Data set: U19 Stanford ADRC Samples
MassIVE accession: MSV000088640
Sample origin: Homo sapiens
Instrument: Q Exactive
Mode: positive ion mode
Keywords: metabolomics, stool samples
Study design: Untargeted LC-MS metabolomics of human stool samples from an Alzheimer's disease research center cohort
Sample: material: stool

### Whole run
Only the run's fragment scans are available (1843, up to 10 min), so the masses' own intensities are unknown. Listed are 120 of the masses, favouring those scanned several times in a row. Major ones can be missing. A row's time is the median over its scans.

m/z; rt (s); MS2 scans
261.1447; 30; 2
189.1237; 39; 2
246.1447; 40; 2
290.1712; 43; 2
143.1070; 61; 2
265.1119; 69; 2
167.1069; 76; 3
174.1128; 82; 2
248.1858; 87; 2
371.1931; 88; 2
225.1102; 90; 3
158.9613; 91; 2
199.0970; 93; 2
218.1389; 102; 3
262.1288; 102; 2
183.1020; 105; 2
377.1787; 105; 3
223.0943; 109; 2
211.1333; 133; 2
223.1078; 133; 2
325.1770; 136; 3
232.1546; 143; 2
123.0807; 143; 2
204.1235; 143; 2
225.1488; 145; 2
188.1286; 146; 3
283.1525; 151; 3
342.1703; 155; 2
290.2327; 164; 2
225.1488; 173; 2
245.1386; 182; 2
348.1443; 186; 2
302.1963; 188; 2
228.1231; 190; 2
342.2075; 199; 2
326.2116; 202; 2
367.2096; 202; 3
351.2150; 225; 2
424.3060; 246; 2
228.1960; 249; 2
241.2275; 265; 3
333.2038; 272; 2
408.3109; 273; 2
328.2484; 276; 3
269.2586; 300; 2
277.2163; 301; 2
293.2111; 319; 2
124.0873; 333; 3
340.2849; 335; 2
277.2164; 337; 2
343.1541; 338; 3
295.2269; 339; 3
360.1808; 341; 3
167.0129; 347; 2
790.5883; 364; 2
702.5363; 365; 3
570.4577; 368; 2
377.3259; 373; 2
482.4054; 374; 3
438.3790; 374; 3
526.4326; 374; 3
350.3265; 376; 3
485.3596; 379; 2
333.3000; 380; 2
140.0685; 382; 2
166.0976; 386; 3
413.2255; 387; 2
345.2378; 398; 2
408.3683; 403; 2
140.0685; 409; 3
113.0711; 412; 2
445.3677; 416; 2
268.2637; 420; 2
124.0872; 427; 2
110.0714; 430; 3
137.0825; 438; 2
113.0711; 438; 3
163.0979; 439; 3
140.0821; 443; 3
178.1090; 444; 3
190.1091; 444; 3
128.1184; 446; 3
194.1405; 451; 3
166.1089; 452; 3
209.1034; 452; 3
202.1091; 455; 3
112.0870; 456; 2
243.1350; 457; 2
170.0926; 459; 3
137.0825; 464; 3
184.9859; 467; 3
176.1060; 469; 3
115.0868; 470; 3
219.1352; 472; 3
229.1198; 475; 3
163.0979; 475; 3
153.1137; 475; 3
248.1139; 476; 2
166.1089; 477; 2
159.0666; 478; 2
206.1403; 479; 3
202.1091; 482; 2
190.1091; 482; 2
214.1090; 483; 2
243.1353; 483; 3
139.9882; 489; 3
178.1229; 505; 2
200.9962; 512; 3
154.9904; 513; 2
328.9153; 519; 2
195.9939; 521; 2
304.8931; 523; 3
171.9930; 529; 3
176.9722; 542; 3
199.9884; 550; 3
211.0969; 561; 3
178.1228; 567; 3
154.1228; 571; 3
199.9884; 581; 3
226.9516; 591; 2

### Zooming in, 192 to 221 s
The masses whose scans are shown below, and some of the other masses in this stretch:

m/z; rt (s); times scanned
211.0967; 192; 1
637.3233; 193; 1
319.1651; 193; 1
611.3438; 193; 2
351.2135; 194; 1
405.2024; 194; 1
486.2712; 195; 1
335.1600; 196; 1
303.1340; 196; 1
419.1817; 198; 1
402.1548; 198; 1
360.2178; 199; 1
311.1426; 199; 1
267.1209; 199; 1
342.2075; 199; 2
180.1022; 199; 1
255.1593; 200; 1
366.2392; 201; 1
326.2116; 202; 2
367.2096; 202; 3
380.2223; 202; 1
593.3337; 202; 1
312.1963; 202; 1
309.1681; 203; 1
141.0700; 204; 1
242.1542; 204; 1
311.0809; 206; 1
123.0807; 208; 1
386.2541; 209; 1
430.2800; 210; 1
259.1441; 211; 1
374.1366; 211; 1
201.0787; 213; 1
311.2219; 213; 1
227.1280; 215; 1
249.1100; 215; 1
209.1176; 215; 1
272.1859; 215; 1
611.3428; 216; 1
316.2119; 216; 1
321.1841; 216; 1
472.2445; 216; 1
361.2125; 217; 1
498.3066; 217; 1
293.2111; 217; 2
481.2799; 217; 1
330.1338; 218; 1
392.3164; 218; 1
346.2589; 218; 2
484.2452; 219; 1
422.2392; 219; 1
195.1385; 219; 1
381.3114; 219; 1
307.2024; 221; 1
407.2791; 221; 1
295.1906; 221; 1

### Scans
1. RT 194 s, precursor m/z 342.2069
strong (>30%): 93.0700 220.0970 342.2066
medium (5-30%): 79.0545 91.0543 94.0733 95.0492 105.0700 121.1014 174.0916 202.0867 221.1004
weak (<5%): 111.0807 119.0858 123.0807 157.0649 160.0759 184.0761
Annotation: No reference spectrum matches. Tentative formulas, best first: C21H28NO3+, score 0.72. If right, neutral C21H27NO3, [M+H]+. Under C21H28NO3+: assigned product ions: 220.0970 C12H14NO3+, 202.0867 C12H12NO2+, 174.0916 C11H12NO+, 160.0759 C10H10NO+, 157.0649 C11H9O+, 123.0807 C8H11O+, 121.1014 C9H13+, 119.0858 C9H11+, 105.0700 C8H9+, 95.0492 C6H7O+, 93.0700 C7H9+, 91.0543 C7H7+, 79.0545 C6H7+.

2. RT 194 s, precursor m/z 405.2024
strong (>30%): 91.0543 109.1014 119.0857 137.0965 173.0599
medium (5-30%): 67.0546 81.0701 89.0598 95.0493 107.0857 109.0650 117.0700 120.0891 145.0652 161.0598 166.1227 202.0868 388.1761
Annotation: Ion formula probably C21H29N2O6+.
Peak assignments: m/z 388.1761 C21H26NO6+ loss of NH3 | m/z 202.0868 C12H12NO2+ | m/z 173.0599 C11H9O2+ | m/z 166.1227 C10H16NO+ | m/z 161.0598 C10H9O2+ | m/z 145.0652 C10H9O+ | m/z 137.0965 C9H13O+ | m/z 119.0857 C9H11+ | m/z 117.0700 C9H9+ | m/z 109.1014 C8H13+ | m/z 109.0650 C7H9O+ | m/z 107.0857 C8H11+ | m/z 95.0493 C6H7O+ | m/z 91.0543 C7H7+ | m/z 81.0701 C6H9+ | m/z 67.0546 C5H7+

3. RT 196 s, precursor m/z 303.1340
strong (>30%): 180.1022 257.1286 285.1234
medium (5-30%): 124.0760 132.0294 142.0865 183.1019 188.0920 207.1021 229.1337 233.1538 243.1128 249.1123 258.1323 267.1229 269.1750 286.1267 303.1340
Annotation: The ion is C16H19N2O4+.
Peak assignments: m/z 303.1340 C16H19N2O4+ precursor | m/z 285.1234 C16H17N2O3+ loss of H2O | m/z 257.1286 C15H17N2O2+ loss of CH2O2 | m/z 249.1123 C14H17O4+ loss of C2H2N2 | m/z 243.1128 C14H15N2O2+ loss of C2H4O2 | m/z 229.1337 C14H17N2O+ loss of C2H2O3 | m/z 207.1021 C12H15O3+ loss of C4H4N2O | m/z 188.0920 C8H14NO4+ | m/z 183.1019 C10H15O3+ | m/z 180.1022 C10H14NO2+ | m/z 142.0865 C7H12NO2+ | m/z 132.0294 C4H6NO4+ | m/z 124.0760 C7H10NO+

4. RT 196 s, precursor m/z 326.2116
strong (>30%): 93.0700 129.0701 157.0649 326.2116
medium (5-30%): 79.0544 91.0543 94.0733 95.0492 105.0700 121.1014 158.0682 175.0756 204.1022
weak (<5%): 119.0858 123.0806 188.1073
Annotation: The ion is C21H28NO2+.
Peak assignments: m/z 326.2116 C21H28NO2+ precursor | m/z 204.1022 C12H14NO2+ | m/z 188.1073 C12H14NO+ | m/z 175.0756 C11H11O2+ | m/z 157.0649 C11H9O+ | m/z 129.0701 C10H9+ | m/z 121.1014 C9H13+ | m/z 119.0858 C9H11+ | m/z 105.0700 C8H9+ | m/z 95.0492 C6H7O+ | m/z 93.0700 C7H9+ | m/z 91.0543 C7H7+ | m/z 79.0544 C6H7+

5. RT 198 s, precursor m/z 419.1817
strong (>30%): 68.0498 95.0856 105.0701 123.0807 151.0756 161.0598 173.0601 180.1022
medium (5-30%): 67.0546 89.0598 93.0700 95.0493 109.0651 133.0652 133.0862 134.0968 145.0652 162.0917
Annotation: Ion formula probably C21H27N2O7+.
Peak assignments: m/z 180.1022 C10H14NO2+ | m/z 173.0601 C11H9O2+ | m/z 162.0917 C10H12NO+ | m/z 161.0598 C10H9O2+ | m/z 151.0756 C9H11O2+ | m/z 145.0652 C10H9O+ | m/z 134.0968 C9H12N+ | m/z 133.0862 C6H13O3+ | m/z 133.0652 C9H9O+ | m/z 123.0807 C8H11O+ | m/z 109.0651 C7H9O+ | m/z 105.0701 C8H9+ | m/z 95.0856 C7H11+ | m/z 95.0493 C6H7O+ | m/z 93.0700 C7H9+ | m/z 89.0598 C4H9O2+ | m/z 68.0498 C4H6N+ | m/z 67.0546 C5H7+
Chance of each structure for C21H26N2O7 [M+H]+: CC(=O)C(Cc1ccccc1)NC(=O)COC(=O)CC1C(=O)CC(C)C1C[N+](=O)[O-] (0.21) | CC(C)C(=O)Nc1ccc(C(=O)COC(=O)CC2C(=O)CC(C)C2C[N+](=O)[O-])cc1 (0.05) | other (0.74)

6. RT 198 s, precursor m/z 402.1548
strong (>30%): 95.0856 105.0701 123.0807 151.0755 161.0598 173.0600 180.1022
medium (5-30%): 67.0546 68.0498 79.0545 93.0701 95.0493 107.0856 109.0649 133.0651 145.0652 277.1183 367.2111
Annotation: Ion formula probably C21H24NO7+. This ion alone may not settle the call.
Peak assignments: m/z 180.1022 C10H14NO2+ | m/z 173.0600 C11H9O2+ | m/z 161.0598 C10H9O2+ | m/z 151.0755 C9H11O2+ | m/z 145.0652 C10H9O+ | m/z 133.0651 C9H9O+ | m/z 123.0807 C8H11O+ | m/z 109.0649 C7H9O+ | m/z 107.0856 C8H11+ | m/z 105.0701 C8H9+ | m/z 95.0856 C7H11+ | m/z 95.0493 C6H7O+ | m/z 93.0701 C7H9+ | m/z 79.0545 C6H7+ | m/z 68.0498 C4H6N+ | m/z 67.0546 C5H7+

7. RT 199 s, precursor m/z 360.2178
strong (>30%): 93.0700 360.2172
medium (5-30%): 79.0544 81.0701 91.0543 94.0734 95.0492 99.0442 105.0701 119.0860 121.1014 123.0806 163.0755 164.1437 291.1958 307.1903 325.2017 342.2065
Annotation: Ion formula probably C21H30NO4+.
Peak assignments: m/z 360.2172 C21H30NO4+ precursor | m/z 342.2065 C21H28NO3+ loss of H2O | m/z 307.1903 C18H27O4+ loss of C3H3N | m/z 291.1958 C18H27O3+ loss of C3H3NO | m/z 164.1437 C11H18N+ | m/z 163.0755 C10H11O2+ | m/z 123.0806 C8H11O+ | m/z 121.1014 C9H13+ | m/z 119.0860 C9H11+ | m/z 105.0701 C8H9+ | m/z 99.0442 C5H7O2+ | m/z 95.0492 C6H7O+ | m/z 93.0700 C7H9+ | m/z 91.0543 C7H7+ | m/z 81.0701 C6H9+ | m/z 79.0544 C6H7+

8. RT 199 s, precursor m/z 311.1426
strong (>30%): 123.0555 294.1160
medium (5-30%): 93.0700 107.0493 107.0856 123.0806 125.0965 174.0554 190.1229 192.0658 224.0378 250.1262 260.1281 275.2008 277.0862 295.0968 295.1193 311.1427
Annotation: Ion C15H23N2O3S+, likely [M+H]+ of C15H22N2O3S; structure open.
Peak assignments: m/z 311.1427 C15H23N2O3S+ precursor | m/z 294.1160 C15H20NO3S+ loss of NH3 | m/z 260.1281 C15H18NO3+ | m/z 250.1262 C14H20NOS+ loss of CH3NO2 | m/z 224.0378 C10H10NO3S+ loss of C5H13N | m/z 192.0658 C10H10NO3+ | m/z 190.1229 C12H16NO+ | m/z 174.0554 C10H8NO2+ | m/z 125.0965 C8H13O+ | m/z 123.0806 C8H11O+ | m/z 123.0555 C6H7N2O+ | m/z 107.0856 C8H11+ | m/z 107.0493 C7H7O+ | m/z 93.0700 C7H9+

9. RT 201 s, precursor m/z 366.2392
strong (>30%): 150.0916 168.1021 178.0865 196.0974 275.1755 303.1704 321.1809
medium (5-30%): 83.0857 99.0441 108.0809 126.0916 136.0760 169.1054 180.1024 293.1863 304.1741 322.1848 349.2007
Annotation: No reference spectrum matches. Tentative formulas, best first: C19H32N3O4+, score 0.69. If right, neutral C19H31N3O4, [M+H]+. Under C19H32N3O4+: peaks explained: 321.1809 C17H25N2O4+, 303.1704 C17H23N2O3+, 293.1863 C16H25N2O3+, 275.1755 C16H23N2O2+, 196.0974 C10H14NO3+, 180.1024 C10H14NO2+, 178.0865 C10H12NO2+, 168.1021 C9H14NO2+, 150.0916 C9H12NO+, 136.0760 C8H10NO+, 126.0916 C7H12NO+, 108.0809 C7H10N+, 99.0441 C5H7O2+, 83.0857 C6H11+. Losses from the precursor: C2H7N to 321.1809, C3H9NO2 to 275.1755.

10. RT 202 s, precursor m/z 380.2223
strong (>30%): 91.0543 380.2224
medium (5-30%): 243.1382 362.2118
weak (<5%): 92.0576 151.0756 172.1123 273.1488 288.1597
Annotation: Neutral formula C24H29NO3 ([M+H]+); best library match donepezil, SMILES COc1cc2c(cc1OC)C(=O)C(CC1CCN(Cc3ccccc3)CC1)C2.
Peak assignments: m/z 380.2224 C24H30NO3+ precursor | m/z 362.2118 C24H28NO2+ loss of H2O | m/z 288.1597 C17H22NO3+ loss of C7H8 | m/z 273.1488 C17H21O3+ | m/z 243.1382 C16H19O2+ | m/z 172.1123 C12H14N+ | m/z 151.0756 C9H11O2+ | m/z 91.0543 C7H7+ benzyl/tropylium

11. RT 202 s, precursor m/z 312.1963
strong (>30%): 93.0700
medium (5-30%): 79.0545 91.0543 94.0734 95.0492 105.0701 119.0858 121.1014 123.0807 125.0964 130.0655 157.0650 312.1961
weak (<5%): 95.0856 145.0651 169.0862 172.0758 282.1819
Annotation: The ion is C20H26NO2+.
Peak assignments: m/z 312.1961 C20H26NO2+ precursor | m/z 157.0650 C11H9O+ | m/z 145.0651 C10H9O+ | m/z 130.0655 C9H8N+ | m/z 125.0964 C8H13O+ | m/z 123.0807 C8H11O+ | m/z 121.1014 C9H13+ | m/z 119.0858 C9H11+ | m/z 105.0701 C8H9+ | m/z 95.0856 C7H11+ | m/z 95.0492 C6H7O+ | m/z 93.0700 C7H9+ | m/z 91.0543 C7H7+ | m/z 79.0545 C6H7+

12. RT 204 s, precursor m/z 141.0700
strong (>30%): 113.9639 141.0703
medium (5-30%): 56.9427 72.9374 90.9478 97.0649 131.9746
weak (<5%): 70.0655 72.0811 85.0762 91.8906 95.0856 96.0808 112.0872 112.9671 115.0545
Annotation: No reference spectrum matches. Formula: undetermined.

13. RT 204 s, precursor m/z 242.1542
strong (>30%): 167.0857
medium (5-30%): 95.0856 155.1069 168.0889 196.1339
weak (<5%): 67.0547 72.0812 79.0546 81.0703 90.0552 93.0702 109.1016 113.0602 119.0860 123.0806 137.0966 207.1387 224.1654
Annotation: The ion is C16H20NO+.
Peak assignments: m/z 167.0857 C13H11+ loss of C3H9NO | m/z 137.0966 C9H13O+ | m/z 119.0860 C9H11+ | m/z 95.0856 C7H11+ | m/z 93.0702 C7H9+ | m/z 81.0703 C6H9+

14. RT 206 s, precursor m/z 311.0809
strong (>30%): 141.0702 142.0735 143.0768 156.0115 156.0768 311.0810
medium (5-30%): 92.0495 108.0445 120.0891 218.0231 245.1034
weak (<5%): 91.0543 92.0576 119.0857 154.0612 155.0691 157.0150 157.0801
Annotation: Likely Sulfadimethoxine, COc1cc(NS(=O)(=O)c2ccc(N)cc2)nc(OC)n1 (C12H14N4O4S, [M+H]+). Likely class: Benzene and substituted derivatives.
Peak assignments: m/z 311.0810 C12H15N4O4S+ precursor | m/z 245.1034 C12H13N4O2+ loss of H2O2S | m/z 218.0231 C6H8N3O4S+ loss of C6H7N | m/z 156.0768 C6H10N3O2+ | m/z 156.0115 C6H6NO2S+ | m/z 119.0857 C9H11+ | m/z 108.0445 C6H6NO+ | m/z 92.0495 C6H6N+ | m/z 91.0543 C7H7+
Chance of each structure for C12H14N4O4S [M+H]+: Sulfadimethoxine, COc1cc(NS(=O)(=O)c2ccc(N)cc2)nc(OC)n1 (0.76) | sulphamoprine, COc1cc(OC)nc(NS(=O)(=O)c2ccc(N)cc2)n1 (0.11) | Sulfadoxine, COc1ncnc(NS(=O)(=O)c2ccc(N)cc2)c1OC (0.08) | other (0.05)

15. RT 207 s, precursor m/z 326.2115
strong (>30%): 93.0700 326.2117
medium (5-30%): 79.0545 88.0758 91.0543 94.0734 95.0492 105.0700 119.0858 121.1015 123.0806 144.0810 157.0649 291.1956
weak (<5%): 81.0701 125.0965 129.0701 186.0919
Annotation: The ion is C21H28NO2+.
Peak assignments: m/z 326.2117 C21H28NO2+ precursor | m/z 157.0649 C11H9O+ | m/z 144.0810 C10H10N+ | m/z 129.0701 C10H9+ | m/z 123.0806 C8H11O+ | m/z 121.1015 C9H13+ | m/z 119.0858 C9H11+ | m/z 105.0700 C8H9+ | m/z 95.0492 C6H7O+ | m/z 93.0700 C7H9+ | m/z 91.0543 C7H7+ | m/z 88.0758 C4H10NO+ | m/z 79.0545 C6H7+

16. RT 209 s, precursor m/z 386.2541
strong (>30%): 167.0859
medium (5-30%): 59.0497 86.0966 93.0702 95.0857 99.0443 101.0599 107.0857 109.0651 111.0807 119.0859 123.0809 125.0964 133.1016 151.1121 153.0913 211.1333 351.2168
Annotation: Ion formula probably C20H36NO6+.
Peak assignments: m/z 351.2168 C20H31O5+ loss of H2O + NH3 | m/z 211.1333 C12H19O3+ | m/z 167.0859 C13H11+ | m/z 153.0913 C9H13O2+ | m/z 151.1121 C10H15O+ | m/z 133.1016 C10H13+ | m/z 125.0964 C8H13O+ | m/z 123.0809 C8H11O+ | m/z 119.0859 C9H11+ | m/z 111.0807 C7H11O+ | m/z 109.0651 C7H9O+ | m/z 107.0857 C8H11+ | m/z 101.0599 C5H9O2+ | m/z 99.0443 C5H7O2+ | m/z 95.0857 C7H11+ | m/z 93.0702 C7H9+ | m/z 86.0966 C5H12N+ | m/z 59.0497 C3H7O+

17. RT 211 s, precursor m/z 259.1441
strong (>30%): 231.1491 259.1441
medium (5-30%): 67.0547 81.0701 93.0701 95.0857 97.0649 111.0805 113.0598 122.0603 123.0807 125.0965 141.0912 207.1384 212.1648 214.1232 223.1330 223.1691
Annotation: Ion formula probably C15H19N2O2+. The call may need more than this one scan.
Peak assignments: m/z 259.1441 C15H19N2O2+ precursor | m/z 231.1491 C14H19N2O+ loss of CO | m/z 214.1232 C14H16NO+ loss of CH3NO | m/z 141.0912 C8H13O2+ | m/z 125.0965 C8H13O+ | m/z 123.0807 C8H11O+ | m/z 122.0603 C7H8NO+ | m/z 113.0598 C6H9O2+ | m/z 111.0805 C7H11O+ | m/z 97.0649 C6H9O+ | m/z 95.0857 C7H11+ | m/z 93.0701 C7H9+ | m/z 81.0701 C6H9+ | m/z 67.0547 C5H7+

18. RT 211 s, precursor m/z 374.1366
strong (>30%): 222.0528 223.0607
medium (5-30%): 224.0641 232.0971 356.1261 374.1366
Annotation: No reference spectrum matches. Tentative formulas, best first: C16H25NO7P+, score 0.82; C21H21NNaO4+, score 0.13. If right, neutral C16H24NO7P, [M+H]+. Under C16H25NO7P+: assigned product ions: 356.1261 C16H23NO6P+, 232.0971 C13H14NO3+, 222.0528 C7H13NO5P+.

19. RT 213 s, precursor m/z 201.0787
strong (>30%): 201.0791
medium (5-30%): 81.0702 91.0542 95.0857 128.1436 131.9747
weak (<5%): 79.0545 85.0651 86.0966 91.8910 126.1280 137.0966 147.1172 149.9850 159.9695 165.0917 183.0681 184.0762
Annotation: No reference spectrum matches. Tentative formulas, best first: C9H14ClN2O+, score 0.15. Losses from the precursor: H2O to 183.0681. By mass alone: 137.0966 C9H13O+, 95.0857 C7H11+, 91.0542 C7H7+, 86.0966 C5H12N+, 85.0651 C5H9O+, 81.0702 C6H9+, 79.0545 C6H7+.

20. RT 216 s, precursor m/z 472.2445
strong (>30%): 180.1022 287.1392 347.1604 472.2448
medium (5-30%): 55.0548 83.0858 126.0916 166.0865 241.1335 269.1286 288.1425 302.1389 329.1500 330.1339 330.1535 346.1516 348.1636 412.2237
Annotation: Ion C25H34N3O6+, likely [M+H]+ of C25H33N3O6; structure open. Likely class: Tetrapyrroles and derivatives.
Peak assignments: m/z 472.2448 C25H34N3O6+ precursor | m/z 412.2237 C23H30N3O4+ loss of C2H4O2 | m/z 347.1604 C18H23N2O5+ | m/z 346.1516 C18H22N2O5+• | m/z 330.1339 C18H20NO5+ | m/z 329.1500 C18H21N2O4+ | m/z 302.1389 C17H20NO4+ | m/z 287.1392 C16H19N2O3+ | m/z 269.1286 C16H17N2O2+ | m/z 241.1335 C15H17N2O+ | m/z 180.1022 C10H14NO2+ | m/z 166.0865 C9H12NO2+ | m/z 126.0916 C7H12NO+ | m/z 83.0858 C6H11+ | m/z 55.0548 C4H7+

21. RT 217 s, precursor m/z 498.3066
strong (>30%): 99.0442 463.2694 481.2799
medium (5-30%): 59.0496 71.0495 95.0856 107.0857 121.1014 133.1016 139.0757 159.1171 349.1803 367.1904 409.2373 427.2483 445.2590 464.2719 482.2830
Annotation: Ion C26H44NO8+, likely [M+NH4]+ of C26H40O8; structure open.
Peak assignments: m/z 481.2799 C26H41O8+ loss of NH3 | m/z 463.2694 C26H39O7+ loss of H2O + NH3 | m/z 445.2590 C26H37O6+ loss of 2 H2O + NH3 | m/z 427.2483 C26H35O5+ | m/z 409.2373 C26H33O4+ | m/z 367.1904 C23H27O4+ | m/z 159.1171 C12H15+ | m/z 139.0757 C8H11O2+ | m/z 133.1016 C10H13+ | m/z 121.1014 C9H13+ | m/z 107.0857 C8H11+ | m/z 99.0442 C5H7O2+ | m/z 95.0856 C7H11+ | m/z 71.0495 C4H7O+ | m/z 59.0496 C3H7O+

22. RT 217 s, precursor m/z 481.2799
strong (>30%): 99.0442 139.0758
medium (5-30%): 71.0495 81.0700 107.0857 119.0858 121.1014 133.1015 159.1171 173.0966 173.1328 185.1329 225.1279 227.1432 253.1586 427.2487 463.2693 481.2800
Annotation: Elutes with scan 21, and together they fit one molecule, C26H40O8, as [M+NH4]+ there and [M+H]+ here. So this ion is probably C26H41O8+.
Peak assignments: m/z 481.2800 C26H41O8+ precursor | m/z 463.2693 C26H39O7+ loss of H2O | m/z 427.2487 C26H35O5+ loss of 3 H2O | m/z 253.1586 C18H21O+ | m/z 227.1432 C16H19O+ | m/z 225.1279 C16H17O+ | m/z 185.1329 C14H17+ | m/z 173.1328 C13H17+ | m/z 173.0966 C12H13O+ | m/z 159.1171 C12H15+ | m/z 139.0758 C8H11O2+ | m/z 133.1015 C10H13+ | m/z 121.1014 C9H13+ | m/z 119.0858 C9H11+ | m/z 107.0857 C8H11+ | m/z 99.0442 C5H7O2+ | m/z 81.0700 C6H9+ | m/z 71.0495 C4H7O+

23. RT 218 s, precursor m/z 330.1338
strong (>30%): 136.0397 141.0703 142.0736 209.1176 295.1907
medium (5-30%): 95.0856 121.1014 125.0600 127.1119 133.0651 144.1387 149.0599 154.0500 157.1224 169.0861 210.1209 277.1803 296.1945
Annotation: Ion formula probably C18H20NO5+.
Peak assignments: m/z 209.1176 C12H17O3+ | m/z 169.0861 C9H13O3+ | m/z 154.0500 C7H8NO3+ | m/z 149.0599 C9H9O2+ | m/z 141.0703 C11H9+ | m/z 136.0397 C7H6NO2+ | m/z 133.0651 C9H9O+ | m/z 127.1119 C8H15O+ | m/z 125.0600 C7H9O2+ | m/z 121.1014 C9H13+ | m/z 95.0856 C7H11+

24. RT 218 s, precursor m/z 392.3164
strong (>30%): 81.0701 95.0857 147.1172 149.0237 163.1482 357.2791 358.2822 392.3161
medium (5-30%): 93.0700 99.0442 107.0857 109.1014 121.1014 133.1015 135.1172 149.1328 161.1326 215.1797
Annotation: The ion is C24H42NO3+. Likely class: Steroids and steroid derivatives.
Peak assignments: m/z 392.3161 C24H42NO3+ precursor | m/z 357.2791 C24H37O2+ loss of H2O + NH3 | m/z 215.1797 C16H23+ | m/z 163.1482 C12H19+ | m/z 161.1326 C12H17+ | m/z 149.1328 C11H17+ | m/z 149.0237 C8H5O3+ | m/z 147.1172 C11H15+ | m/z 135.1172 C10H15+ | m/z 133.1015 C10H13+ | m/z 121.1014 C9H13+ | m/z 109.1014 C8H13+ | m/z 107.0857 C8H11+ | m/z 99.0442 C5H7O2+ | m/z 95.0857 C7H11+ | m/z 93.0700 C7H9+ | m/z 81.0701 C6H9+

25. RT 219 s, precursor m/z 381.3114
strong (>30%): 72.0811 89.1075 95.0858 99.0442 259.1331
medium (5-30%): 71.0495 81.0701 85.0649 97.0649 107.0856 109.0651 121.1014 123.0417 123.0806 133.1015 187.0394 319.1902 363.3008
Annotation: Ion formula probably C22H41N2O3+.
Peak assignments: m/z 363.3008 C22H39N2O2+ loss of H2O | m/z 133.1015 C10H13+ | m/z 123.0806 C8H11O+ | m/z 121.1014 C9H13+ | m/z 109.0651 C7H9O+ | m/z 107.0856 C8H11+ | m/z 99.0442 C5H7O2+ | m/z 97.0649 C6H9O+ | m/z 95.0858 C7H11+ | m/z 89.1075 C4H13N2+ | m/z 85.0649 C5H9O+ | m/z 81.0701 C6H9+ | m/z 72.0811 C4H10N+ | m/z 71.0495 C4H7O+

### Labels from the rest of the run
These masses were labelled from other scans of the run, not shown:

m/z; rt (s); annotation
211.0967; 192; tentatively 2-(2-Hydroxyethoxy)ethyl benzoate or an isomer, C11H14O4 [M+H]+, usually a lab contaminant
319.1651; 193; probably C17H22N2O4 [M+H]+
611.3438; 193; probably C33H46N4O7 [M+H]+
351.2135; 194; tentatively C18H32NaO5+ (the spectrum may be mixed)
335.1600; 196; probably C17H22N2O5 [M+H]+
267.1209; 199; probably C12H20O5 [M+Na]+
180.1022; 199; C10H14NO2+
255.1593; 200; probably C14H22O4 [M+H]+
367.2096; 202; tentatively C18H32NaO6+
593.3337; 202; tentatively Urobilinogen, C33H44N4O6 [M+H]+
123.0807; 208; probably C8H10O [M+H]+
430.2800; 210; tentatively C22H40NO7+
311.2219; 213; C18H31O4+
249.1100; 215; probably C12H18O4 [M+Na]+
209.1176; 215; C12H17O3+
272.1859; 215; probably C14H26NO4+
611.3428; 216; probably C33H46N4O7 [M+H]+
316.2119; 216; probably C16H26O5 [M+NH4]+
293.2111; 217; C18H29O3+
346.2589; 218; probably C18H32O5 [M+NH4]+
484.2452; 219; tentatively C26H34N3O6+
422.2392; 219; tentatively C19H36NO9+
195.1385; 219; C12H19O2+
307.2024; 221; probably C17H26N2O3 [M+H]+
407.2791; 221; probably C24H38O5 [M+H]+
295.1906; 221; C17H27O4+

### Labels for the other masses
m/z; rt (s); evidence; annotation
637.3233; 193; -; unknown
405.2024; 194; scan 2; tentatively C21H29N2O6+
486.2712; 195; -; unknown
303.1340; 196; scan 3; C16H19N2O4+
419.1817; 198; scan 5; tentatively C21H27N2O7+
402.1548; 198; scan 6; tentatively C21H24NO7+
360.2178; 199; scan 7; tentatively C21H30NO4+
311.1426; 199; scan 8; probably C15H22N2O3S [M+H]+
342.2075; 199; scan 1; unknown
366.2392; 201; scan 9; unknown
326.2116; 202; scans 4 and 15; C21H28NO2+
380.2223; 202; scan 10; putatively donepezil, C24H29NO3 [M+H]+
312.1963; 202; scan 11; C20H26NO2+
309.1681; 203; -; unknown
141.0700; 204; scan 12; unknown
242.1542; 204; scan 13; C16H20NO+
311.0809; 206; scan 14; likely Sulfadimethoxine, C12H14N4O4S [M+H]+, often an added standard
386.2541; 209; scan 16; tentatively C20H36NO6+
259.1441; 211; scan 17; tentatively C15H19N2O2+
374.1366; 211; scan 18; unknown
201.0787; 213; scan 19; unknown
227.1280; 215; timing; probably [M+H]+ of the molecule that gives 249.1100 (C12H18O4)
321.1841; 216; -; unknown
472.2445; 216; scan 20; probably C25H33N3O6 [M+H]+
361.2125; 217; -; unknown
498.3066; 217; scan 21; probably C26H40O8 [M+NH4]+
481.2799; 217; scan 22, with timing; probably [M+H]+ of the molecule that gives 498.3066 (C26H40O8)
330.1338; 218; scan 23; tentatively C18H20NO5+
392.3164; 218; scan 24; C24H42NO3+
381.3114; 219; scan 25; tentatively C22H41N2O3+

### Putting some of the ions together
- At 215 s, 2 masses probably come from one molecule, C12H18O4: 249.1100 [M+Na]+ and 227.1280 [M+H]+.
- At 217 s, 2 masses probably come from one molecule, C26H40O8: 498.3066 [M+NH4]+ and 481.2799 [M+H]+.